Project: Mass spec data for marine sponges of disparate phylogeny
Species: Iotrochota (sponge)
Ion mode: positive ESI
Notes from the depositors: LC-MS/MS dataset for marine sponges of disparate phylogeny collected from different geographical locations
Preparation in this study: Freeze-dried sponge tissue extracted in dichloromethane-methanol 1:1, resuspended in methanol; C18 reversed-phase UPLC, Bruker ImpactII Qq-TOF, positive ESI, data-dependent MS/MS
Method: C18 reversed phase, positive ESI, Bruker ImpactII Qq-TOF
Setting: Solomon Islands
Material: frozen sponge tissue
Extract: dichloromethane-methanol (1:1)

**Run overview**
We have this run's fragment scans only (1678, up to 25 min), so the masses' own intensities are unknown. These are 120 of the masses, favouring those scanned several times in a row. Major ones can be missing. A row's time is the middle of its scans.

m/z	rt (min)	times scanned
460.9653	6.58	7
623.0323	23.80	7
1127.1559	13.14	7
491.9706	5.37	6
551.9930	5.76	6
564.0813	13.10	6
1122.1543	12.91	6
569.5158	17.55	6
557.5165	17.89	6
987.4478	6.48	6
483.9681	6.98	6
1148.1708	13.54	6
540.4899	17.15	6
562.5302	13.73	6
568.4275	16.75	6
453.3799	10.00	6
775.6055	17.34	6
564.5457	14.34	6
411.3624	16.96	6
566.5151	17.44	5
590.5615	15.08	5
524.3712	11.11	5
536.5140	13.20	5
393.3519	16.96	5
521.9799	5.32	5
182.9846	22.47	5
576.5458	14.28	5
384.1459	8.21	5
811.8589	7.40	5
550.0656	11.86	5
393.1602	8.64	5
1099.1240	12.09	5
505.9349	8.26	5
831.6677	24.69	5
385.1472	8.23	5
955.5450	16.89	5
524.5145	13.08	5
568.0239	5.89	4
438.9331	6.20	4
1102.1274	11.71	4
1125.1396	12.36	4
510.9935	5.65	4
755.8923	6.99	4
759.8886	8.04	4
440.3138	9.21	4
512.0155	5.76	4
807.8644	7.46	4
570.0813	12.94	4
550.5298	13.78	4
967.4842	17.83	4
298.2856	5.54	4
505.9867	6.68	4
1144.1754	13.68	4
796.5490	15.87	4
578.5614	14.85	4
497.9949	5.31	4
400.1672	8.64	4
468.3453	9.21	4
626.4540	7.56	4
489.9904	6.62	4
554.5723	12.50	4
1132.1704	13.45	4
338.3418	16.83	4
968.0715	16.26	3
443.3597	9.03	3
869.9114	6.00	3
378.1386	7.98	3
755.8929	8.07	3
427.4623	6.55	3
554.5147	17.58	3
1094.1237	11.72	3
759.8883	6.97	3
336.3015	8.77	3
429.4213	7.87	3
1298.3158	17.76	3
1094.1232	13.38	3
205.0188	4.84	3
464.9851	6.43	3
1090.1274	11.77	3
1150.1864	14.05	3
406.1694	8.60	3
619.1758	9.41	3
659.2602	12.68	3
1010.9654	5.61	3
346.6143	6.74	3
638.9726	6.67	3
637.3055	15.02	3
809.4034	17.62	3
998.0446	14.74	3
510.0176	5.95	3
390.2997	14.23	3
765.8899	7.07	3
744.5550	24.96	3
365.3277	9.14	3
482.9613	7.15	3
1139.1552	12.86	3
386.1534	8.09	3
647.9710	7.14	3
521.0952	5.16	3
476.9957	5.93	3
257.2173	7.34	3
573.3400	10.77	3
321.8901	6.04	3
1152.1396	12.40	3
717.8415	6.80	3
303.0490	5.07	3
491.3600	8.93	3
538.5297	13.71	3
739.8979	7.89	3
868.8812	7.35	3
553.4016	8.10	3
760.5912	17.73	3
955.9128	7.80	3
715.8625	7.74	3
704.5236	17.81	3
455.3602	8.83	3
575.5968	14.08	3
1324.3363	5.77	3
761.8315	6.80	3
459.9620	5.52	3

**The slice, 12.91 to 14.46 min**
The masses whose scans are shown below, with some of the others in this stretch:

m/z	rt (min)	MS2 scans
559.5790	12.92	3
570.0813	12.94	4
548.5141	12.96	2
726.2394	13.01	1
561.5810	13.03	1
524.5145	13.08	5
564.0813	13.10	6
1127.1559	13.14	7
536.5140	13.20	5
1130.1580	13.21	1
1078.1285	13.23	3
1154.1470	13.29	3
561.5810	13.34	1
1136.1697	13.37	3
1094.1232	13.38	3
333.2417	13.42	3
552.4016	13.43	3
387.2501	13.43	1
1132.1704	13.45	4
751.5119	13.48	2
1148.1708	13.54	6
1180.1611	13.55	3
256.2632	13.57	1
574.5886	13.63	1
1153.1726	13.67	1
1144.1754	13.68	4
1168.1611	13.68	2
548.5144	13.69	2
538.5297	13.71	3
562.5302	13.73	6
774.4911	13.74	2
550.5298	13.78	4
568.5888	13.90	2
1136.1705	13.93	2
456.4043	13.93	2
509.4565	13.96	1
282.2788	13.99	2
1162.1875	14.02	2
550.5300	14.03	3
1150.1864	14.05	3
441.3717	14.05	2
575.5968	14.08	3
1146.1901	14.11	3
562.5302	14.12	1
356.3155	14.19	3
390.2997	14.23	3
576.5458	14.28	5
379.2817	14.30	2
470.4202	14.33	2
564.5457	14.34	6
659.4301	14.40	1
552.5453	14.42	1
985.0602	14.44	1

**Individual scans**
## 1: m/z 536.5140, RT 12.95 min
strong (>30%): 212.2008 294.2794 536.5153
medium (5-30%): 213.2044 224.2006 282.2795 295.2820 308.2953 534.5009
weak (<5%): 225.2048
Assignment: Tentative formulas, best first: C33H66N3O2+ 0.10. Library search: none.

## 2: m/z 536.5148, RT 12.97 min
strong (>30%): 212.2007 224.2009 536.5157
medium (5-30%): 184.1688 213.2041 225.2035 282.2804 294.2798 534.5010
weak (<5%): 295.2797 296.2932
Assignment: Tentative formulas, best first: C33H66N3O2+ 0.18. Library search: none.

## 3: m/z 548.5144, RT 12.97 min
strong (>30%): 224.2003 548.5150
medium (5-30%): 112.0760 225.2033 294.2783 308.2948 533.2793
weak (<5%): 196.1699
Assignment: By mass alone: 112.0760 C6H10NO+. Tentative formulas, best first: C34H66N3O2+ 0.24. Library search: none.

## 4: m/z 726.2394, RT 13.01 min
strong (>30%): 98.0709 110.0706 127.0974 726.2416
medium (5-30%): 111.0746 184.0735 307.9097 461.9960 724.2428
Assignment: By mass alone: 127.0974 C5H11N4+, 110.0706 C5H8N3+, 98.0709 C4H8N3+. No confident formula. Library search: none.

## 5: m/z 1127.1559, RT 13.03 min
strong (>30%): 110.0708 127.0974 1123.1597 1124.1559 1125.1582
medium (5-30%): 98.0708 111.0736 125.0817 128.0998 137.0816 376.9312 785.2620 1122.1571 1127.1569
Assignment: By mass alone: 127.0974 C5H11N4+, 125.0817 C5H9N4+, 110.0708 C5H8N3+, 98.0708 C4H8N3+. No confident formula. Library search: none.

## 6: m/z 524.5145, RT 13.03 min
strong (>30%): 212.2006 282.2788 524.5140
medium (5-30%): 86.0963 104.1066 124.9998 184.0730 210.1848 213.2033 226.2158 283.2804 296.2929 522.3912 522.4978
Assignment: By mass alone: 104.1066 C5H14NO+, 86.0963 C5H12N+. Tentative formulas, best first: C32H66N3O2+ 0.29. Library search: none.

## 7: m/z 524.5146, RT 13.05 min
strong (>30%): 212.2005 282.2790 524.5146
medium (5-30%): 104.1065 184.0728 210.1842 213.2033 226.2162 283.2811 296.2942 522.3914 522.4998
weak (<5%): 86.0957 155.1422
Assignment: By mass alone: 104.1065 C5H14NO+. Tentative formulas, best first: C32H66N3O2+ 0.25. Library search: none.

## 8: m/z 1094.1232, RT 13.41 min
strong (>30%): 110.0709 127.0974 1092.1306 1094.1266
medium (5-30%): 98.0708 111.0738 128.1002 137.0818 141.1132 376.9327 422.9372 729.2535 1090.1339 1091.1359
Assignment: By mass alone: 127.0974 C5H11N4+, 110.0709 C5H8N3+, 98.0708 C4H8N3+. No confident formula. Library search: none.

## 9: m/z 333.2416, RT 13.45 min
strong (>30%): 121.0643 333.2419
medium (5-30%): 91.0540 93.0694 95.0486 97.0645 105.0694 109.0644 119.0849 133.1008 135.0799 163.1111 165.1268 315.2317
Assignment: Ion C21H33O3+, likely [M+H]+ of C21H32O3; structure open.
Peaks:
- m/z 91.0540 C7H7+
- m/z 93.0694 C7H9+
- m/z 95.0486 C6H7O+
- m/z 97.0645 C6H9O+
- m/z 105.0694 C8H9+
- m/z 109.0644 C7H9O+
- m/z 119.0849 C9H11+
- m/z 121.0643 C8H9O+
- m/z 133.1008 C10H13+
- m/z 135.0799 C9H11O+
- m/z 163.1111 C11H15O+
- m/z 165.1268 C11H17O+
- m/z 315.2317 C21H31O2+
- m/z 333.2419 C21H33O3+ precursor

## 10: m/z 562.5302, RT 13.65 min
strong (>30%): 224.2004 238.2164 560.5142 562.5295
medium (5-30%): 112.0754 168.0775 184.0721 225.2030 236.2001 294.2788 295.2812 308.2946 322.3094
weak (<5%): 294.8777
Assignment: Tentative formulas, best first: C35H68N3O2+ 0.43. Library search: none.

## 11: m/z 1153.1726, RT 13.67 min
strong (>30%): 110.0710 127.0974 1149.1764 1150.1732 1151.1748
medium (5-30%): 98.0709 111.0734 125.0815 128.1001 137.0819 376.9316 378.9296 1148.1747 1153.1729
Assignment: By mass alone: 127.0974 C5H11N4+, 125.0815 C5H9N4+, 110.0710 C5H8N3+, 98.0709 C4H8N3+. No confident formula. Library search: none.

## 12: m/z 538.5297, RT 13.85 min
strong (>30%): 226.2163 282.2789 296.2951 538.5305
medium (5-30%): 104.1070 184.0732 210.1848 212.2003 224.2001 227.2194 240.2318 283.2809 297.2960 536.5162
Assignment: By mass alone: 104.1070 C5H14NO+. Tentative formulas, best first: C33H68N3O2+ 0.24. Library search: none.

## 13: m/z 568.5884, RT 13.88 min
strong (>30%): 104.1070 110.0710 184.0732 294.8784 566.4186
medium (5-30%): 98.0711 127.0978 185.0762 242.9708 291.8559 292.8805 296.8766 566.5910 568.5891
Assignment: By mass alone: 110.0710 C5H8N3+, 104.1070 C5H14NO+. No confident formula. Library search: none.

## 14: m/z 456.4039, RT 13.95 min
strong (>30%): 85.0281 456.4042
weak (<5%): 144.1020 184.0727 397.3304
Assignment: Composition C27H54NO4+; not identified further.
Peaks:
- m/z 85.0281 C4H5O2+
- m/z 144.1020 C7H14NO2+
- m/z 397.3304 C24H45O4+
- m/z 456.4042 C27H54NO4+ precursor

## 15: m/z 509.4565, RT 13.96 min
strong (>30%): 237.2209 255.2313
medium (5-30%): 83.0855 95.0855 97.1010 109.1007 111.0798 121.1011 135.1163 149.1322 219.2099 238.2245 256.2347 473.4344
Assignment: Composition C32H61O4+; not identified further.
Peaks:
- m/z 83.0855 C6H11+
- m/z 95.0855 C7H11+
- m/z 97.1010 C7H13+
- m/z 109.1007 C8H13+
- m/z 111.0798 C7H11O+
- m/z 121.1011 C9H13+
- m/z 135.1163 C10H15+
- m/z 149.1322 C11H17+
- m/z 219.2099 C16H27+
- m/z 237.2209 C16H29O+
- m/z 255.2313 C16H31O2+
- m/z 473.4344 C32H57O2+

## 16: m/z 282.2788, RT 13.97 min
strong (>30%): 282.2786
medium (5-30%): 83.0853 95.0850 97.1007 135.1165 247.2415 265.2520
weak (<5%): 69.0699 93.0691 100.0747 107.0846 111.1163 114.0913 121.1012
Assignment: [M+H]+ of C18H35NO. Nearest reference: FA 18:1 amide; the fit is partial. Double-bond position and branching are not determined.
Peaks:
- m/z 69.0699 C5H9+
- m/z 83.0853 C6H11+
- m/z 93.0691 C7H9+
- m/z 95.0850 C7H11+
- m/z 97.1007 C7H13+
- m/z 100.0747 C5H10NO+
- m/z 107.0846 C8H11+
- m/z 111.1163 C8H15+
- m/z 114.0913 C6H12NO+
- m/z 121.1012 C9H13+
- m/z 135.1165 C10H15+
- m/z 247.2415 C18H31+
- m/z 265.2520 C18H33O+
- m/z 282.2786 C18H36NO+ precursor

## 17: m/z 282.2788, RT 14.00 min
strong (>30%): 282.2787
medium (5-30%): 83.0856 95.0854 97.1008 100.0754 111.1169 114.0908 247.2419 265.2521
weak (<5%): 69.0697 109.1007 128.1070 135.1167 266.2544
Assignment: Composition C18H36NO+; not identified further. Class: Fatty Acyls.
Peaks:
- m/z 69.0697 C5H9+
- m/z 83.0856 C6H11+
- m/z 95.0854 C7H11+
- m/z 97.1008 C7H13+
- m/z 100.0754 C5H10NO+
- m/z 109.1007 C8H13+
- m/z 111.1169 C8H15+
- m/z 114.0908 C6H12NO+
- m/z 128.1070 C7H14NO+
- m/z 135.1167 C10H15+
- m/z 247.2419 C18H31+
- m/z 265.2521 C18H33O+
- m/z 282.2787 C18H36NO+ precursor

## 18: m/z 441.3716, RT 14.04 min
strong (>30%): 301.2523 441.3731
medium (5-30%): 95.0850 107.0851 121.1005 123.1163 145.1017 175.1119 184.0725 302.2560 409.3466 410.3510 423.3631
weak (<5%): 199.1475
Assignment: Composition C30H49O2+; not identified further.
Peaks:
- m/z 95.0850 C7H11+
- m/z 107.0851 C8H11+
- m/z 121.1005 C9H13+
- m/z 123.1163 C9H15+
- m/z 145.1017 C11H13+
- m/z 175.1119 C12H15O+
- m/z 199.1475 C15H19+
- m/z 301.2523 C21H33O+
- m/z 409.3466 C29H45O+
- m/z 423.3631 C30H47O+
- m/z 441.3731 C30H49O2+ precursor

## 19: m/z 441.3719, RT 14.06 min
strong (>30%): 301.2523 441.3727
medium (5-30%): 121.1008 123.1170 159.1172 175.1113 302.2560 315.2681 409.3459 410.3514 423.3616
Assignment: Composition C30H49O2+; not identified further.
Peaks:
- m/z 121.1008 C9H13+
- m/z 123.1170 C9H15+
- m/z 159.1172 C12H15+
- m/z 175.1113 C12H15O+
- m/z 301.2523 C21H33O+
- m/z 315.2681 C22H35O+
- m/z 409.3459 C29H45O+
- m/z 423.3616 C30H47O+
- m/z 441.3727 C30H49O2+ precursor

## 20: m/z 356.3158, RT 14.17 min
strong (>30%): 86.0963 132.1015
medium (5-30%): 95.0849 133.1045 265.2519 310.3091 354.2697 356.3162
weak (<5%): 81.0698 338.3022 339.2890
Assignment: C21H41NO3, [M+H]+, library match (level 2). SMILES CCCCCCCCCCCCCCC(=O)NC(CC(C)C)C(=O)O Branching and double-bond position are not determined by this spectrum.
Peaks:
- m/z 81.0698 C6H9+
- m/z 86.0963 C5H12N+
- m/z 95.0849 C7H11+
- m/z 132.1015 C6H14NO2+
- m/z 310.3091 C20H40NO+
- m/z 356.3162 C21H42NO3+ precursor

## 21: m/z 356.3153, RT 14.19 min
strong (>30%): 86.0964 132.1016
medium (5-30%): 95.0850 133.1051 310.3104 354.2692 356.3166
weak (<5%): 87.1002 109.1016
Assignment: C21H41NO3, [M+H]+, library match (level 2). SMILES C(CCCCCCCCCC)CCCC(=O)NC(CC(C)C)C(=O)O Chain, branch and double-bond positions are not determined.
Peaks:
- m/z 86.0964 C5H12N+
- m/z 95.0850 C7H11+
- m/z 109.1016 C8H13+
- m/z 132.1016 C6H14NO2+
- m/z 356.3166 C21H42NO3+ precursor

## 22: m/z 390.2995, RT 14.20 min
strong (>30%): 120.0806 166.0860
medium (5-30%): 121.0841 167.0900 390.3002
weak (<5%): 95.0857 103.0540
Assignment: [M+H]+ of Phe-C15:0 (C24H39NO3); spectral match. CCCCCCCCCCCCCCC(=O)NC(Cc1ccccc1)C(=O)O The spectrum does not place double bonds or branches.
Peaks:
- m/z 95.0857 C7H11+
- m/z 103.0540 C8H7+
- m/z 120.0806 C8H10N+
- m/z 166.0860 C9H12NO2+
- m/z 390.3002 C24H40NO3+ precursor

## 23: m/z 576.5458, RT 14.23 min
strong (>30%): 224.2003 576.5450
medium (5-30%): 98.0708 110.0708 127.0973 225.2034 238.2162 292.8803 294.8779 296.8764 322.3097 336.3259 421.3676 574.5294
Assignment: By mass alone: 127.0973 C5H11N4+, 110.0708 C5H8N3+, 98.0708 C4H8N3+. Tentative formulas, best first: C36H70N3O2+ 0.33. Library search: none.

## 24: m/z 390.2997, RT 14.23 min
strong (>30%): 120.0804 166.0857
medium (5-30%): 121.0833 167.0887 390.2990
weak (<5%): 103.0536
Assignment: Putatively Phe-C15:0 (C24H39NO3, [M+H]+): CCCCCCCCCCCCCCC(=O)NC(Cc1ccccc1)C(=O)O Chain, branch and double-bond positions are not determined.
Peaks:
- m/z 103.0536 C8H7+
- m/z 120.0804 C8H10N+
- m/z 166.0857 C9H12NO2+
- m/z 390.2990 C24H40NO3+ precursor

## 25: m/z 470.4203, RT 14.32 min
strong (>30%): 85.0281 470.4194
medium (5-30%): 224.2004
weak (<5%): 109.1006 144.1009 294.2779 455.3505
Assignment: Composition C28H56NO4+; not identified further.
Peaks:
- m/z 85.0281 C4H5O2+
- m/z 109.1006 C8H13+
- m/z 144.1009 C7H14NO2+
- m/z 224.2004 C14H26NO+
- m/z 294.2779 C19H36NO+
- m/z 470.4194 C28H56NO4+ precursor

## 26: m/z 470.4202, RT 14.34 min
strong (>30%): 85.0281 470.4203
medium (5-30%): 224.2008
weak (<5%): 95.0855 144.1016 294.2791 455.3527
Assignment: Composition C28H56NO4+; not identified further. Class: Fatty Acyls.
Peaks:
- m/z 85.0281 C4H5O2+
- m/z 95.0855 C7H11+
- m/z 144.1016 C7H14NO2+
- m/z 224.2008 C14H26NO+
- m/z 294.2791 C19H36NO+
- m/z 470.4203 C28H56NO4+ precursor

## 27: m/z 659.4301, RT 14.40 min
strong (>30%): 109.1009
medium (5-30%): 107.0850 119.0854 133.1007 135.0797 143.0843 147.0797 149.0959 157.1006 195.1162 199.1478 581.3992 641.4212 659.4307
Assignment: C42H58O6, seen as [M+H]+. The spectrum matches Fucoxanthin, CC(=O)OC1CC(C)(C)C(=C=CC(C)=CC=CC(C)=CC=CC=C(C)C=CC=C(C)C(=O)CC23OC2(C)CC(O)CC3(C)C)C(C)(O)C1 (MSI level 2).
Peaks:
- m/z 107.0850 C8H11+
- m/z 109.1009 C8H13+
- m/z 119.0854 C9H11+
- m/z 133.1007 C10H13+
- m/z 135.0797 C9H11O+
- m/z 143.0843 C11H11+
- m/z 147.0797 C10H11O+
- m/z 149.0959 C10H13O+
- m/z 157.1006 C12H13+
- m/z 195.1162 C15H15+
- m/z 199.1478 C15H19+
- m/z 659.4307 C42H59O6+ precursor

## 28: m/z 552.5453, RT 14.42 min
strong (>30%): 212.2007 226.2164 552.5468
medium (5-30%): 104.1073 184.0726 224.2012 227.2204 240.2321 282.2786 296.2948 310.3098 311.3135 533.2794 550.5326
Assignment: By mass alone: 104.1073 C5H14NO+. Tentative formulas, best first: C34H70N3O2+ 0.20. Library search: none.

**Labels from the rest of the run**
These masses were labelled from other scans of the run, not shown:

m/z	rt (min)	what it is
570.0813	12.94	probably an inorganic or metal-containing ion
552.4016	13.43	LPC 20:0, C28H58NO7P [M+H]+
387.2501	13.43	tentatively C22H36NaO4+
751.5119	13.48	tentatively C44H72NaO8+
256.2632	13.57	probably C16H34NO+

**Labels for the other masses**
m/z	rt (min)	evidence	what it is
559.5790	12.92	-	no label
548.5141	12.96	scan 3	no label
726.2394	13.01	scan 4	no label
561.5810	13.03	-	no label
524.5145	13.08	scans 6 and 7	no label
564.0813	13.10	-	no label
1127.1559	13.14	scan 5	no label
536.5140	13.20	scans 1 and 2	no label
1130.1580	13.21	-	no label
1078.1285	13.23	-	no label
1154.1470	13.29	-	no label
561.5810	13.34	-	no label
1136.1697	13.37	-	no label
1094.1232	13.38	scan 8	no label
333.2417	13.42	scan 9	probably C21H32O3 [M+H]+
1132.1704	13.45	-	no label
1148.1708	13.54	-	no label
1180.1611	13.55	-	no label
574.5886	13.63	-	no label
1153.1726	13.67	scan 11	no label
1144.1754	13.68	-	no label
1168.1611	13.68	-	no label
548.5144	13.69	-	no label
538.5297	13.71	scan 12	no label
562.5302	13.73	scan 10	no label
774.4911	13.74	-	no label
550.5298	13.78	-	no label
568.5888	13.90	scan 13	no label
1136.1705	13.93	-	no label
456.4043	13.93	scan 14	C27H54NO4+
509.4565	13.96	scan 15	C32H61O4+
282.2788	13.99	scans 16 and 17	tentatively FA 18:1 amide or an isomer, C18H35NO [M+H]+, usually a lab contaminant
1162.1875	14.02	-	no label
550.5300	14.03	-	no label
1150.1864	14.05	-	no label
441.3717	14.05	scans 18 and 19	C30H49O2+
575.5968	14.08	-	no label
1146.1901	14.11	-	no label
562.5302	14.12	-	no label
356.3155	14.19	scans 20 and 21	putatively CCCCCCCCCCCCCCC(=O)NC(CC(C)C)C(=O)O or an isomer, C21H41NO3 [M+H]+
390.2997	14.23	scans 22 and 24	putatively Phe-C15:0 or an isomer, C24H39NO3 [M+H]+
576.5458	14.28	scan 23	no label
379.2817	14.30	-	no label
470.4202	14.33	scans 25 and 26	C28H56NO4+
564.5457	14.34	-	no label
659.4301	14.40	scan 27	putatively Fucoxanthin, C42H58O6 [M+H]+
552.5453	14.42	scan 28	no label
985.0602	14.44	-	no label